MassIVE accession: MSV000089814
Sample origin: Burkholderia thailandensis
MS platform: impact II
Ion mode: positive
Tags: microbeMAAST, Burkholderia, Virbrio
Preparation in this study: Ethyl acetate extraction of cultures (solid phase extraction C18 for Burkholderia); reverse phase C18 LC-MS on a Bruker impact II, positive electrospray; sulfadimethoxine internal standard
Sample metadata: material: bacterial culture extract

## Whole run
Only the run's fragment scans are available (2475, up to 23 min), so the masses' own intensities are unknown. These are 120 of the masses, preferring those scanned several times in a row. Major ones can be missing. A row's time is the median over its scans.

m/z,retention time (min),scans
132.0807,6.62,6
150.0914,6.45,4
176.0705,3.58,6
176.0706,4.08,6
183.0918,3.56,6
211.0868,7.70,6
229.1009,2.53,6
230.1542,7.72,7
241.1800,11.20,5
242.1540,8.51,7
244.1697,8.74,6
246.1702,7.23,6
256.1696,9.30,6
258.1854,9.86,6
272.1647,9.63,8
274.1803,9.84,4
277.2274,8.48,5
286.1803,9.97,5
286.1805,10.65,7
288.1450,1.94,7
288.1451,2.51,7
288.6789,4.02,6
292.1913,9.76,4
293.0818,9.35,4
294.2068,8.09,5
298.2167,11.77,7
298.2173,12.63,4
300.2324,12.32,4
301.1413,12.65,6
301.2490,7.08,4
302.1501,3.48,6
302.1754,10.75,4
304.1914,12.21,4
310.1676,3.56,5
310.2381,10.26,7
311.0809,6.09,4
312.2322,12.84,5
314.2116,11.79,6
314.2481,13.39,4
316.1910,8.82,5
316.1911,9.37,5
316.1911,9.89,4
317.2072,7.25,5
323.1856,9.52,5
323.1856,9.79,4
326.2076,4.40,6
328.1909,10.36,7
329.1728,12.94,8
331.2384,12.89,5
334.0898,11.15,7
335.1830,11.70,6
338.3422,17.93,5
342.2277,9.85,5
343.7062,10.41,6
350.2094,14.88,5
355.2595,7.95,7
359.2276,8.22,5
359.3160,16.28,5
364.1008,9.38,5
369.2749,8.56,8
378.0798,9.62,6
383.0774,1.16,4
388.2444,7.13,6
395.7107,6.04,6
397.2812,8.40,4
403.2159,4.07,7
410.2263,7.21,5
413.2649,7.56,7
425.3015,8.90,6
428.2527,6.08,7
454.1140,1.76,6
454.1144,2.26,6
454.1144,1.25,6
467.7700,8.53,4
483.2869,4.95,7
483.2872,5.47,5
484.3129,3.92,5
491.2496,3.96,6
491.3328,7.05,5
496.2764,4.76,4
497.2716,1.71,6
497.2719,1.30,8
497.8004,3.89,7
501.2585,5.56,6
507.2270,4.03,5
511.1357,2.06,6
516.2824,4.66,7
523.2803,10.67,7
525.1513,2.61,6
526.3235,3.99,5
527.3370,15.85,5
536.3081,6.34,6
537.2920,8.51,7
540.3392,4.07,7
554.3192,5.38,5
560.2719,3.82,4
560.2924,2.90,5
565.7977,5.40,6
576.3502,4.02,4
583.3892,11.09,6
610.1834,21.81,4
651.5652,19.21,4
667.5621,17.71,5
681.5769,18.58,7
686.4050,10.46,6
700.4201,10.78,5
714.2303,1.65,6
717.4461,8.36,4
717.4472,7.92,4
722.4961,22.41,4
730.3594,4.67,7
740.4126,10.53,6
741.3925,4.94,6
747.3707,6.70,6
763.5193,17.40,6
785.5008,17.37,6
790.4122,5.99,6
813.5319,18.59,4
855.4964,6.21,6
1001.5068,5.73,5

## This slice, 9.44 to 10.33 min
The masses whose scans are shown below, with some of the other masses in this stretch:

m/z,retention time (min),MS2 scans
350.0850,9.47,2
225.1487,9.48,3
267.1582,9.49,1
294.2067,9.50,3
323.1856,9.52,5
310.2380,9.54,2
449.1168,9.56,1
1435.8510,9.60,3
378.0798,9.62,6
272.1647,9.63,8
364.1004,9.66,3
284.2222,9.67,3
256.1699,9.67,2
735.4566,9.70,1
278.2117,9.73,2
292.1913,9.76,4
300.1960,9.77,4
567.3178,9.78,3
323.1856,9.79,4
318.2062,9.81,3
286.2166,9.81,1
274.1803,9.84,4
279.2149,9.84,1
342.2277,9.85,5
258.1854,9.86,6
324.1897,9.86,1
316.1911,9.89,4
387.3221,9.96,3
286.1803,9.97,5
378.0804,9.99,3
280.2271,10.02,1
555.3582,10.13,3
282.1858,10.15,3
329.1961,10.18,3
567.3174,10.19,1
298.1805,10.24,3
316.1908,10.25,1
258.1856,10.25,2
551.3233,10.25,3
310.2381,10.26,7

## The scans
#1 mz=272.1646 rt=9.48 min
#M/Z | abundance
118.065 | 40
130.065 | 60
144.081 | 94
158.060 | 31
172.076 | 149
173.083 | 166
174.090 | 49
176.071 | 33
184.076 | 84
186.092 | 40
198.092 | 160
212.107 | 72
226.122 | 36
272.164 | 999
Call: Neutral formula C17H21NO2 ([M+H]+); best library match HMHQ-N-oxide:db, SMILES C(C)CCC=CCc1c(C)c(O)c2ccccc2[n+]1[O-].
Annotated peaks:
118.065 C8H8N+
130.065 C9H8N+
144.081 C10H10N+
158.060 C10H8NO+
172.076 C11H10NO+
173.083 C11H11NO+•
176.071 C10H10NO2+ loss of C7H12
184.076 C12H10NO+ loss of C5H12O
186.092 C12H12NO+ loss of C5H10O
198.092 C13H12NO+ loss of C4H10O
212.107 C14H14NO+ loss of C3H8O
226.122 C15H16NO+ loss of C2H6O
272.164 C17H22NO2+ (precursor)

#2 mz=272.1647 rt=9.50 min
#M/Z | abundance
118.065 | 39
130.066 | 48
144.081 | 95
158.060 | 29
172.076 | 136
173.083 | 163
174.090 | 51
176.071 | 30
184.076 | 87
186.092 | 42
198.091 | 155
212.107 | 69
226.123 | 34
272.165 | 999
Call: C17H21NO2, seen as [M+H]+. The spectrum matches HMHQ-N-oxide:db, c12ccccc1c(O)c(C)c(CC=CCCCC)[n+]2[O-] (MSI level 2).
Annotated peaks:
118.065 C8H8N+
130.066 C9H8N+
144.081 C10H10N+
158.060 C10H8NO+
172.076 C11H10NO+
173.083 C11H11NO+•
176.071 C10H10NO2+ loss of C7H12
184.076 C12H10NO+ loss of C5H12O
186.092 C12H12NO+ loss of C5H10O
198.091 C13H12NO+ loss of C4H10O
212.107 C14H14NO+ loss of C3H8O
226.123 C15H16NO+ loss of C2H6O
272.165 C17H22NO2+ (precursor)

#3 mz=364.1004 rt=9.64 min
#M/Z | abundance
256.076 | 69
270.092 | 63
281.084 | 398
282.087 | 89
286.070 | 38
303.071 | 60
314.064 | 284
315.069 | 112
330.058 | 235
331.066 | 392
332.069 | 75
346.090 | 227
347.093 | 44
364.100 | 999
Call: Likely formula C21H17NO3S ([M+H]+, ion C21H18NO3S+). (p = 0.78).
Annotated peaks:
256.076 C18H10NO+
270.092 C19H12NO+ loss of C2H6O2S
281.084 C20H11NO+•
303.071 C19H13NOS+•
314.064 C20H12NOS+
330.058 C20H12NO2S+
331.066 C20H13NO2S+•
346.090 C21H16NO2S+ loss of H2O
364.100 C21H18NO3S+ (precursor)

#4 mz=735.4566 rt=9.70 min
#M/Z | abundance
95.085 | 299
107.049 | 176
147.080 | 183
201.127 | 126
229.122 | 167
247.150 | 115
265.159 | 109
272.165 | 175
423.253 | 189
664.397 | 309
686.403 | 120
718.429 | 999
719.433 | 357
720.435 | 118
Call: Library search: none. Formula: undetermined. Neutral losses: NH3 to 718.429. By mass alone: 107.049 C7H7O+, 95.085 C7H11+.

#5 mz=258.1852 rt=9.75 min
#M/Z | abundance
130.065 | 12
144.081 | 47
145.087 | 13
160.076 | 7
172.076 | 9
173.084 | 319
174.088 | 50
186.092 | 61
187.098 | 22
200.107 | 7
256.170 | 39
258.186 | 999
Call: Likely HMHQ, CCCCCCCc1[nH]c2ccccc2c(=O)c1C (C17H23NO, [M+H]+). (p = 0.83).
Annotated peaks:
144.081 C10H10N+
173.084 C11H11NO+•
186.092 C12H12NO+ loss of C5H12
258.186 C17H24NO+ (precursor)
Chance of each structure for C17H23NO [M+H]+:
HMHQ, CCCCCCCc1[nH]c2ccccc2c(=O)c1C, p=0.83
not listed, p=0.17

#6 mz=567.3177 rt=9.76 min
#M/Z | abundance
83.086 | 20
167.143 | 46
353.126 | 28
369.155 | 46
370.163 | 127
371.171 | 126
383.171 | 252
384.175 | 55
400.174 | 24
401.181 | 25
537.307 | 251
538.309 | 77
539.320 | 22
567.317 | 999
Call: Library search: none. Formula: undetermined. Neutral losses: CH2O to 537.307. By mass alone: 167.143 C11H19O+, 83.086 C6H11+.

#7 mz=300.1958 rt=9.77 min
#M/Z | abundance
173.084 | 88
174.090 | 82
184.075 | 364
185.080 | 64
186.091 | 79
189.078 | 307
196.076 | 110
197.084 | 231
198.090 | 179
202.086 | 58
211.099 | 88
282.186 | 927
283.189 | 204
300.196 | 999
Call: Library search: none. Formula candidates: C19H26NO2+ 0.95. The first would be C19H25NO2 as [M+H]+. Under C19H26NO2+: fragment formulas: 282.186 C19H24NO+, 202.086 C12H12NO2+, 198.090 C13H12NO+, 186.091 C12H12NO+, 184.075 C12H10NO+, 174.090 C11H12NO+. Neutral losses: H2O to 282.186.

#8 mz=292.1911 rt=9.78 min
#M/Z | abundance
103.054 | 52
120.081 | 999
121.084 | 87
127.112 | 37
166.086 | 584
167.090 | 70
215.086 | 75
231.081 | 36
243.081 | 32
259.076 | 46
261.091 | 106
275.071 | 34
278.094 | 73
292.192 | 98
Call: [M+H]+ of C17H25NO3; best candidate, uncertain: Phe-C8:0, CCCCCCCC(=O)NC(Cc1ccccc1)C(=O)O. (p = 0.68).
Annotated peaks:
103.054 C8H7+
120.081 C8H10N+
166.086 C9H12NO2+
292.192 C17H26NO3+ (precursor)
Chance of each structure for C17H25NO3 [M+H]+:
Phe-C8:0, CCCCCCCC(=O)NC(Cc1ccccc1)C(=O)O, p=0.68
not listed, p=0.32

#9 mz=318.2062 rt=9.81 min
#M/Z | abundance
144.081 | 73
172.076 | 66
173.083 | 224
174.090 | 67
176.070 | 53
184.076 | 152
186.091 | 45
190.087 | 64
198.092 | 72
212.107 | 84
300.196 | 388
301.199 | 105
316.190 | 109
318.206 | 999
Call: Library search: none. Formula candidates: C19H28NO3+ 0.95. The first would be C19H27NO3 as [M+H]+. Under C19H28NO3+: assigned ions: 300.196 C19H26NO2+, 190.087 C11H12NO2+, 186.091 C12H12NO+, 176.070 C10H10NO2+, 172.076 C11H10NO+, 144.081 C10H10N+. Neutral losses: H2O to 300.196.

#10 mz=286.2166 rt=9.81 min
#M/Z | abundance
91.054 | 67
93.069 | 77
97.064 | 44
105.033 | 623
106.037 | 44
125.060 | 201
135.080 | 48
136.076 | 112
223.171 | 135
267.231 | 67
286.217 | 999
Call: Ion formula probably C19H28NO+. (p = 0.56).
Annotated peaks:
91.054 C7H7+
93.069 C7H9+
97.064 C6H9O+
105.033 C7H5O+
135.080 C9H11O+
136.076 C8H10NO+
286.217 C19H28NO+ (precursor)

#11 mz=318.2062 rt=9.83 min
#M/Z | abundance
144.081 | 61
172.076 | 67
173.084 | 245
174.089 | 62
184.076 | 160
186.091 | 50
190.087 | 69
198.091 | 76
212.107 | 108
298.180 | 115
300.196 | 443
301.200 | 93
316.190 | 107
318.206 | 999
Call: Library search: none. Formula candidates: C19H28NO3+ 0.95. The first would be C19H27NO3 as [M+H]+. Under C19H28NO3+: assigned ions: 300.196 C19H26NO2+, 190.087 C11H12NO2+, 186.091 C12H12NO+, 172.076 C11H10NO+, 144.081 C10H10N+. Neutral losses: H2O to 300.196.

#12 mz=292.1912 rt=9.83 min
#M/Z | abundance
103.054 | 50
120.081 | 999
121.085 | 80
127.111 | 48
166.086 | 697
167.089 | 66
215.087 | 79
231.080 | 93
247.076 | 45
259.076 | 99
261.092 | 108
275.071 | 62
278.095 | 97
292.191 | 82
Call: [M+H]+ of C17H25NO3; best candidate, uncertain: Phe-C8:0, CCCCCCCC(=O)NC(Cc1ccccc1)C(=O)O. (p = 0.68).
Annotated peaks:
103.054 C8H7+
120.081 C8H10N+
127.111 C8H15O+
166.086 C9H12NO2+
292.191 C17H26NO3+ (precursor)
Chance of each structure for C17H25NO3 [M+H]+:
Phe-C8:0, CCCCCCCC(=O)NC(Cc1ccccc1)C(=O)O, p=0.68
not listed, p=0.32

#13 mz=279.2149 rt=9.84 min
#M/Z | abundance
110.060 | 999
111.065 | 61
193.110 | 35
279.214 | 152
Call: Ion formula probably C17H28NO2+. What was isolated is the M+1 isotope of that ion. (p = 0.65)

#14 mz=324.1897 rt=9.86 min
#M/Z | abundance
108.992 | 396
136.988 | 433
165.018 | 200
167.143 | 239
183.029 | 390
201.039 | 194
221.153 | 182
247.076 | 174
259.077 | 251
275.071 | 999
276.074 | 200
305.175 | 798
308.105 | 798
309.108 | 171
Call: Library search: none. Formula: undetermined. By mass alone: 167.143 C11H19O+.

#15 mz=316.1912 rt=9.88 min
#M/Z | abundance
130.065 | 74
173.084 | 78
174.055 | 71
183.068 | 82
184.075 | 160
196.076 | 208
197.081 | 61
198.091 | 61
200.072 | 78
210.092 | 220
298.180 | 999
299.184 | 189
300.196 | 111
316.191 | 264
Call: Likely formula C19H25NO3 ([M+H]+, ion C19H26NO3+). (p = 0.85).
Annotated peaks:
130.065 C9H8N+
174.055 C10H8NO2+
184.075 C12H10NO+
198.091 C13H12NO+
298.180 C19H24NO2+ loss of H2O
316.191 C19H26NO3+ (precursor)

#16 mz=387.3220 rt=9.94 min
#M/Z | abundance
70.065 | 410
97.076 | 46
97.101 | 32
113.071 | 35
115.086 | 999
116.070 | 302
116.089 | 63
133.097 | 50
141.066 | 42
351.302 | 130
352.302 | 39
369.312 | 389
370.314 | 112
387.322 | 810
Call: [M+H]+ of C21H42N2O4; a weak lead is 3-hydroxyhexadecanoyl ornithine, CCCCCCCCCCCCCC(O)CC(=O)NC(CCCN)C(=O)O or something close to it. (p = 0.55).
Annotated peaks:
70.065 C4H8N+
97.076 C5H9N2+
115.086 C5H11N2O+
116.070 C5H10NO2+
133.097 C5H13N2O2+
141.066 C6H9N2O2+
351.302 C21H39N2O2+ loss of 2 H2O
369.312 C21H41N2O3+ loss of H2O
387.322 C21H43N2O4+ (precursor)

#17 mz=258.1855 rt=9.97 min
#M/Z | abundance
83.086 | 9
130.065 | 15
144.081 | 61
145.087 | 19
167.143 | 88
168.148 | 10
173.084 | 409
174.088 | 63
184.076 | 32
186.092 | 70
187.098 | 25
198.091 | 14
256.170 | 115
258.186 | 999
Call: Likely HMHQ, CCCCCCCc1[nH]c2ccccc2c(=O)c1C (C17H23NO, [M+H]+). (p = 0.81).
Annotated peaks:
144.081 C10H10N+
167.143 C11H19O+ loss of C6H5N
173.084 C11H11NO+•
186.092 C12H12NO+ loss of C5H12
258.186 C17H24NO+ (precursor)
Chance of each structure for C17H23NO [M+H]+:
HMHQ, CCCCCCCc1[nH]c2ccccc2c(=O)c1C, p=0.81
not listed, p=0.19

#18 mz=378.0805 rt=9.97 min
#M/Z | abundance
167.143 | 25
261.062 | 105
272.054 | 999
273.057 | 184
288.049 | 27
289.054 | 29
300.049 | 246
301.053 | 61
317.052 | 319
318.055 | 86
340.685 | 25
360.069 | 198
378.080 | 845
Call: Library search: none. Formula candidates: C16H21NNaO4S2+ 0.10. Neutral losses: H2O to 360.069.

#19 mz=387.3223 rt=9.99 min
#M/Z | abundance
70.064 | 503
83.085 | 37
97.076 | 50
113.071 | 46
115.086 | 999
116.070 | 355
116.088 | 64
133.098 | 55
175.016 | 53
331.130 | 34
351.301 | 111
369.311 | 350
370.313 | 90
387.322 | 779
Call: [M+H]+ of C21H42N2O4; a weak lead is 3-hydroxyhexadecanoyl ornithine, CCCCCCCCCCCCCC(O)CC(=O)NC(CCCN)C(=O)O or something close to it. (p = 0.55).
Annotated peaks:
70.064 C4H8N+
97.076 C5H9N2+
113.071 C5H9N2O+
115.086 C5H11N2O+
116.070 C5H10NO2+
133.098 C5H13N2O2+
351.301 C21H39N2O2+ loss of 2 H2O
369.311 C21H41N2O3+ loss of H2O

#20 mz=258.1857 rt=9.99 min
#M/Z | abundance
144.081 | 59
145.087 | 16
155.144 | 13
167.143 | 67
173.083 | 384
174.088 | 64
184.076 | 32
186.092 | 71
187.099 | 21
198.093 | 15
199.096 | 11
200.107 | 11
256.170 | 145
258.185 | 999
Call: Likely HMHQ, CCCCCCCc1[nH]c2ccccc2c(=O)c1C (C17H23NO, [M+H]+). (p = 0.81).
Annotated peaks:
144.081 C10H10N+
167.143 C11H19O+ loss of C6H5N
173.083 C11H11NO+•
186.092 C12H12NO+ loss of C5H12
258.185 C17H24NO+ (precursor)
Chance of each structure for C17H23NO [M+H]+:
HMHQ, CCCCCCCc1[nH]c2ccccc2c(=O)c1C, p=0.81
not listed, p=0.19

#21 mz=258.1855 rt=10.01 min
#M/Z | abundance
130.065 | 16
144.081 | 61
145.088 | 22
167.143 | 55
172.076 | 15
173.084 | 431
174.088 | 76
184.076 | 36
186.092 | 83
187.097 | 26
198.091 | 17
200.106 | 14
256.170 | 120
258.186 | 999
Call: Likely HMHQ, CCCCCCCc1[nH]c2ccccc2c(=O)c1C (C17H23NO, [M+H]+). (p = 0.82). Likely class: Quinolines and derivatives.
Annotated peaks:
144.081 C10H10N+
167.143 C11H19O+ loss of C6H5N
173.084 C11H11NO+•
186.092 C12H12NO+ loss of C5H12
258.186 C17H24NO+ (precursor)
Chance of each structure for C17H23NO [M+H]+:
HMHQ, CCCCCCCc1[nH]c2ccccc2c(=O)c1C, p=0.82
not listed, p=0.18

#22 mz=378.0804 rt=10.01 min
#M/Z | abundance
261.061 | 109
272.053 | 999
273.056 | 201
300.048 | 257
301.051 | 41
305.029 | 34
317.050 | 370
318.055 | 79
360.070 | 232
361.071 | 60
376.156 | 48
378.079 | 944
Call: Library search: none. Formula candidates: C16H21NNaO4S2+ 0.10. Neutral losses: H2O to 360.070.

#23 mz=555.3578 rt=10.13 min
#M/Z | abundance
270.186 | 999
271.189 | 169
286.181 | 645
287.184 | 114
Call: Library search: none. Formula candidates: C28H51N4O5S+ 0.15.

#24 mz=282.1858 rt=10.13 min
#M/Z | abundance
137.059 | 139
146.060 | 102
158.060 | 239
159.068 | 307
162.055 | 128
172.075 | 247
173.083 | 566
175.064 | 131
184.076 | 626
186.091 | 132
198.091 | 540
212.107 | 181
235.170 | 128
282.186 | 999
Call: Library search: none. Formula candidates: C19H24NO+ 0.61. The first would be C19H23NO as [M+H]+. Under C19H24NO+: assigned ions: 212.107 C14H14NO+, 198.091 C13H12NO+, 186.091 C12H12NO+, 184.076 C12H10NO+, 172.075 C11H10NO+, 158.060 C10H8NO+, 146.060 C9H8NO+.

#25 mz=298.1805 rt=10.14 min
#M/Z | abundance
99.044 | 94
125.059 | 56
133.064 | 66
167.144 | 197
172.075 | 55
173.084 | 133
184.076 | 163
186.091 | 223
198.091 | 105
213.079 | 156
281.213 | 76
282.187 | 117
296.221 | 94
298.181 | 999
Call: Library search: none. Formula: undetermined. By mass alone: 125.059 C7H9O2+, 99.044 C5H7O2+.

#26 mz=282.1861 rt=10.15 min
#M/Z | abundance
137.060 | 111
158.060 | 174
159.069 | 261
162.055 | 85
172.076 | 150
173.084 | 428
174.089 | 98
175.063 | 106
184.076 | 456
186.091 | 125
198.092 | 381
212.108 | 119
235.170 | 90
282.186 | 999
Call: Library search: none. Formula: undetermined.

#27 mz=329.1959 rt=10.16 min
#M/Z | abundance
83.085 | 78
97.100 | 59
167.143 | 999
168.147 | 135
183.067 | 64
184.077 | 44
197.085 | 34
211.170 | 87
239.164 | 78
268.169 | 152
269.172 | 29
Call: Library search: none. Formula candidates: C17H29O6+ 0.62. The first would be C17H28O6 as [M+H]+. Under C17H29O6+: fragment formulas: 239.164 C14H23O3+, 211.170 C13H23O2+, 167.143 C11H19O+, 97.100 C7H13+, 83.085 C6H11+. Neutral losses: C6H10O5 to 167.143.

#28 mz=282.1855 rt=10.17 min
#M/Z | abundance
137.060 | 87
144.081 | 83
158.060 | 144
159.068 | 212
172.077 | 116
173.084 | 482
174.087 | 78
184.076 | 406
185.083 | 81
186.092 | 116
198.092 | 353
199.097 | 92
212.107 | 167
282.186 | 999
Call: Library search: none. Formula: undetermined. By mass alone: 144.081 C10H10N+.

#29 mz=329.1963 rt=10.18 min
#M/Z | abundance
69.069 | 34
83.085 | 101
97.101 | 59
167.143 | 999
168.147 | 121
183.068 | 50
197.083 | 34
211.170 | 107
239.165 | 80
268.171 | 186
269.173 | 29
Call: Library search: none. Formula candidates: C17H29O6+ 0.58. The first would be C17H28O6 as [M+H]+. Under C17H29O6+: assigned product ions: 239.165 C14H23O3+, 211.170 C13H23O2+, 167.143 C11H19O+, 97.101 C7H13+, 83.085 C6H11+. Neutral losses: C6H10O5 to 167.143.

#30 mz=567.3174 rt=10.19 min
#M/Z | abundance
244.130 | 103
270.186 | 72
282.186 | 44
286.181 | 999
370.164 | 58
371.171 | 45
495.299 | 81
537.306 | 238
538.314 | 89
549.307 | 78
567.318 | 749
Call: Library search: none. Formula candidates: C31H43N4O6+ 0.45. Neutral losses: CH2O to 537.306.

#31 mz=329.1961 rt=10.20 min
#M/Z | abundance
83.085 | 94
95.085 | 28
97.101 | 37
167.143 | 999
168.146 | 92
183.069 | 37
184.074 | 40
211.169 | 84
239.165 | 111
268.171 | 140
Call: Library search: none. Formula candidates: C17H29O6+ 0.66. The first would be C17H28O6 as [M+H]+. Under C17H29O6+: peaks explained: 211.169 C13H23O2+, 167.143 C11H19O+, 83.085 C6H11+. Neutral losses: C6H10O5 to 167.143.

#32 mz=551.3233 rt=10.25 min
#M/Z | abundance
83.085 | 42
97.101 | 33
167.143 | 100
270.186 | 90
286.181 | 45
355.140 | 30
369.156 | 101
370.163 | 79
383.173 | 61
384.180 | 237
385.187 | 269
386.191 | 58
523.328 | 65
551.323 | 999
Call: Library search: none. Formula candidates: C31H43N4O5+ 0.11. Neutral losses: CO to 523.328. By mass alone: 167.143 C11H19O+, 97.101 C7H13+, 83.085 C6H11+.

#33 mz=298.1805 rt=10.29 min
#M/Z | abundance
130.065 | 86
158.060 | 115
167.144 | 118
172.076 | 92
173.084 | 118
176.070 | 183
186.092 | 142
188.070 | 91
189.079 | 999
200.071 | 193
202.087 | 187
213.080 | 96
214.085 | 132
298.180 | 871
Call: Ion formula probably C19H24NO2+. (p = 0.73).
Annotated peaks:
130.065 C9H8N+
158.060 C10H8NO+
167.144 C11H19O+
172.076 C11H10NO+
173.084 C11H11NO+•
176.070 C10H10NO2+
186.092 C12H12NO+
188.070 C11H10NO2+
189.079 C11H11NO2+•
200.071 C12H10NO2+ loss of C7H14
202.087 C12H12NO2+ loss of C7H12
298.180 C19H24NO2+ (precursor)

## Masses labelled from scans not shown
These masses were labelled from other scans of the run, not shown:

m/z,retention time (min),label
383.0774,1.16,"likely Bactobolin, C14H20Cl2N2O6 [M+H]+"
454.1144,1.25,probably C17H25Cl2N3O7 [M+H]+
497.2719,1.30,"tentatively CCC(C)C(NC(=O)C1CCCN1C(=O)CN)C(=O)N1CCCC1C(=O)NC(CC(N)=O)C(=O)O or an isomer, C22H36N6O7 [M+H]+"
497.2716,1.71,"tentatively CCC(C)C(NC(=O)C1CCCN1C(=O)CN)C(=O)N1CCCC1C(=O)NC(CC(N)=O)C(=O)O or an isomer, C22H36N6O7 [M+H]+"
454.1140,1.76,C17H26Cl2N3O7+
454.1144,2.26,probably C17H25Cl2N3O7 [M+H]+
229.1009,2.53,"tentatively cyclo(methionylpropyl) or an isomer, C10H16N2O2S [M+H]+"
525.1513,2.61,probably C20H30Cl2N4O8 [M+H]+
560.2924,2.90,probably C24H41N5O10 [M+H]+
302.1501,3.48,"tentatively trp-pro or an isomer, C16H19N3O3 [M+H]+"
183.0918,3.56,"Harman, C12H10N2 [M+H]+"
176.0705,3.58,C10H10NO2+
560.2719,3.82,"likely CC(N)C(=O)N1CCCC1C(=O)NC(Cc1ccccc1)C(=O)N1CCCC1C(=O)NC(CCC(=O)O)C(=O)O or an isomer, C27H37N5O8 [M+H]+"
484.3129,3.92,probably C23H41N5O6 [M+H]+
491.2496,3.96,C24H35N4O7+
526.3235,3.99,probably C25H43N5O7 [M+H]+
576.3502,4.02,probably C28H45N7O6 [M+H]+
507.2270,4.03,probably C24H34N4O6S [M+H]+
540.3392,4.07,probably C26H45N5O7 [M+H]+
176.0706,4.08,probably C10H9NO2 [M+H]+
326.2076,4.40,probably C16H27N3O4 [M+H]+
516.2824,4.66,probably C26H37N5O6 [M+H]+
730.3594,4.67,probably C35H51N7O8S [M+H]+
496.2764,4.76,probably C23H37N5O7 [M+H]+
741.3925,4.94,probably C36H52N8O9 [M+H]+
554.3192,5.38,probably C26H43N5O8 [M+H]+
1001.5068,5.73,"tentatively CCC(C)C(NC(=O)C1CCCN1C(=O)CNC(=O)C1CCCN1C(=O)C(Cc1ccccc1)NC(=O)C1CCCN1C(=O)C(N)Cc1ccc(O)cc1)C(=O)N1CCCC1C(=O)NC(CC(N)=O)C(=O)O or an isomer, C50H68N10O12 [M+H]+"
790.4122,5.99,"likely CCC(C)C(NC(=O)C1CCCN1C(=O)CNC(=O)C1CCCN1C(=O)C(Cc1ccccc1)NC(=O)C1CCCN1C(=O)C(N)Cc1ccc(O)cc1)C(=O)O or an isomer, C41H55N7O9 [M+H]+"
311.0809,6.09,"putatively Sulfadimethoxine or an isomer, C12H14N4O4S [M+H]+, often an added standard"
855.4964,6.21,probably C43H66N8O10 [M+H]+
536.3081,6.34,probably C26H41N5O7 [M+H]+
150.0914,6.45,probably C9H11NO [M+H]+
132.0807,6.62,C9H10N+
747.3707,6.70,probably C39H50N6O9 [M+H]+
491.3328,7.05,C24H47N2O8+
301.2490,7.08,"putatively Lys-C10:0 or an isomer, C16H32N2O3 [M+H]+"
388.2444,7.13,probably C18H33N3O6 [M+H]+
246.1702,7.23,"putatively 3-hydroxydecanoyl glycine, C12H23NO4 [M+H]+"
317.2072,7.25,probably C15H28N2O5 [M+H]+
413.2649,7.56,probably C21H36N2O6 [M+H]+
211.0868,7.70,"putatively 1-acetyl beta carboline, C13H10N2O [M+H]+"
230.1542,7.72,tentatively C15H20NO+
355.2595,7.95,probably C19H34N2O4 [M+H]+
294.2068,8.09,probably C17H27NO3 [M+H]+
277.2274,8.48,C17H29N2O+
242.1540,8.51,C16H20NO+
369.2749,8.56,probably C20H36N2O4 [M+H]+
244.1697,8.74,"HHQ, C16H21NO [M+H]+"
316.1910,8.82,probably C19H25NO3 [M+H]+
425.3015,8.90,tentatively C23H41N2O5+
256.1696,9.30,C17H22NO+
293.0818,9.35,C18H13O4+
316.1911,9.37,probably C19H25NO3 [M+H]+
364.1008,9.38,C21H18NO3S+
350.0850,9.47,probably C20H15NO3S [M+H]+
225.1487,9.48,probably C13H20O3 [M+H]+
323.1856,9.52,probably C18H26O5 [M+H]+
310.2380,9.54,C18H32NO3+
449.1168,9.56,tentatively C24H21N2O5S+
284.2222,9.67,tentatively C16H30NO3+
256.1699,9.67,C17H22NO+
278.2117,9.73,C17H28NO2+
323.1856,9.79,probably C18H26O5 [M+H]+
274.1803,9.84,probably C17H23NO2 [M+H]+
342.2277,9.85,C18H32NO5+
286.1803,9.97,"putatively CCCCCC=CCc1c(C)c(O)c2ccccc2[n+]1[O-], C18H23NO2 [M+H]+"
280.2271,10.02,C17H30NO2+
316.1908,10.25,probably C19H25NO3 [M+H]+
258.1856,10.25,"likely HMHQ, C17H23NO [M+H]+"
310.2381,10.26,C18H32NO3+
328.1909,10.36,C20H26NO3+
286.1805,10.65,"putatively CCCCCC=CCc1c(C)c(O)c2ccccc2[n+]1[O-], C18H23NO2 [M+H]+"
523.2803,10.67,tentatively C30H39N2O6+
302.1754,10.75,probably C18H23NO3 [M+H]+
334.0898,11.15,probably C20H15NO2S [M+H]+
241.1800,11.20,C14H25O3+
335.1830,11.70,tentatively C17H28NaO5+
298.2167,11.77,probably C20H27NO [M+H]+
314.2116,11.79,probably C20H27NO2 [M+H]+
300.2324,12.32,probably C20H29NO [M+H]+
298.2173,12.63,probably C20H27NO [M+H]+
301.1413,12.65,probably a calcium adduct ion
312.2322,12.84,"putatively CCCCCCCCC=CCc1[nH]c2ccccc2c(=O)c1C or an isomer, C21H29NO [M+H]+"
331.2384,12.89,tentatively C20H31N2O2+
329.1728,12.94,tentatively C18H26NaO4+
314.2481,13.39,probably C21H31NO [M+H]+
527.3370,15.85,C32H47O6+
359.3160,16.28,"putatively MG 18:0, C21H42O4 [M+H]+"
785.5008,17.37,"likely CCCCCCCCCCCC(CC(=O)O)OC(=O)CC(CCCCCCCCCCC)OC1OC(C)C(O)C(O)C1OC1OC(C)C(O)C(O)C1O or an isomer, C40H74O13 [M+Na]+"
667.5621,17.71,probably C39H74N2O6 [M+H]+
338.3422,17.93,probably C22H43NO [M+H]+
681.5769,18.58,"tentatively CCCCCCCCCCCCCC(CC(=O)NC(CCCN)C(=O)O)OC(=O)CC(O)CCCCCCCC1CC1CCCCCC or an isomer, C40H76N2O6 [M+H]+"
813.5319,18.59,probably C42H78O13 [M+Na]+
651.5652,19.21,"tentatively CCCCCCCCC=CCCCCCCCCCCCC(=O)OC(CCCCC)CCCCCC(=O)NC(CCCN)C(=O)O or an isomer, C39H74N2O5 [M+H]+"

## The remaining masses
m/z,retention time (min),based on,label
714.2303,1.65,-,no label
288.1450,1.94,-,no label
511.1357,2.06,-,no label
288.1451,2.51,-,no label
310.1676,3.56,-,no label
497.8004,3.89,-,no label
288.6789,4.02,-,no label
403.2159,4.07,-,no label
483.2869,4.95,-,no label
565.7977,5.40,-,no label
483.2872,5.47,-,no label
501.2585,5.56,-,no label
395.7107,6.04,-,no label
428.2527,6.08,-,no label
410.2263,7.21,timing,probably [M+Na]+ of the molecule that gives 388.2444 (C18H33N3O6)
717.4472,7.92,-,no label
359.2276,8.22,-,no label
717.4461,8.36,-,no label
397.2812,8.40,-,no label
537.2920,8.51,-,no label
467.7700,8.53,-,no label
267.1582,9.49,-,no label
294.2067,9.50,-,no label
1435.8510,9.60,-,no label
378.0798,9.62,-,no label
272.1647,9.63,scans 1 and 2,"putatively HMHQ-N-oxide:db, C17H21NO2 [M+H]+"
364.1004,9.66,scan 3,probably C21H17NO3S [M+H]+
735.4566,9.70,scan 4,no label
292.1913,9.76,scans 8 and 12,"tentatively Phe-C8:0, C17H25NO3 [M+H]+"
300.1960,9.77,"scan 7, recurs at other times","no label (perhaps background, or a peak's tail)"
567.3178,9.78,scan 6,no label
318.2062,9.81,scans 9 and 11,no label
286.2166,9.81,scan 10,tentatively C19H28NO+
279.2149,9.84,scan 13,perhaps an isotope peak of C17H28NO2+
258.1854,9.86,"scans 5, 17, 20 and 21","likely HMHQ, C17H23NO [M+H]+"
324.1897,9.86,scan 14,no label
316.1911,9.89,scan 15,probably C19H25NO3 [M+H]+
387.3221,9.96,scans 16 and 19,"tentatively 3-hydroxyhexadecanoyl ornithine or an isomer, C21H42N2O4 [M+H]+"
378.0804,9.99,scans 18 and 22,no label
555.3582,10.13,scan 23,no label
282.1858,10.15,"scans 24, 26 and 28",no label
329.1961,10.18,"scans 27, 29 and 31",no label
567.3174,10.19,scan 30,no label
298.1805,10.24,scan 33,tentatively C19H24NO2+
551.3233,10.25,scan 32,no label
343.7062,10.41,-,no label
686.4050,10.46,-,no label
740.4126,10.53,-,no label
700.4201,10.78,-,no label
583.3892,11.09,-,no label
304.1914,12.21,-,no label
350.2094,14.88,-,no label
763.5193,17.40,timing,probably [M+H]+ of the molecule that gives 785.5008 (C40H74O13)
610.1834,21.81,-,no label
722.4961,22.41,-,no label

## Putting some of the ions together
- At 7.13 min, 2 masses probably come from one molecule, C18H33N3O6: 388.2444 [M+H]+ and 410.2263 [M+Na]+.
- At 17.37 min, 2 masses probably come from one molecule, likely CCCCCCCCCCCC(CC(=O)O)OC(=O)CC(CCCCCCCCCCC)OC1OC(C)C(O)C(O)C1OC1OC(C)C(O)C(O)C1O or an isomer (C40H74O13): 785.5008 [M+Na]+ and 763.5193 [M+H]+.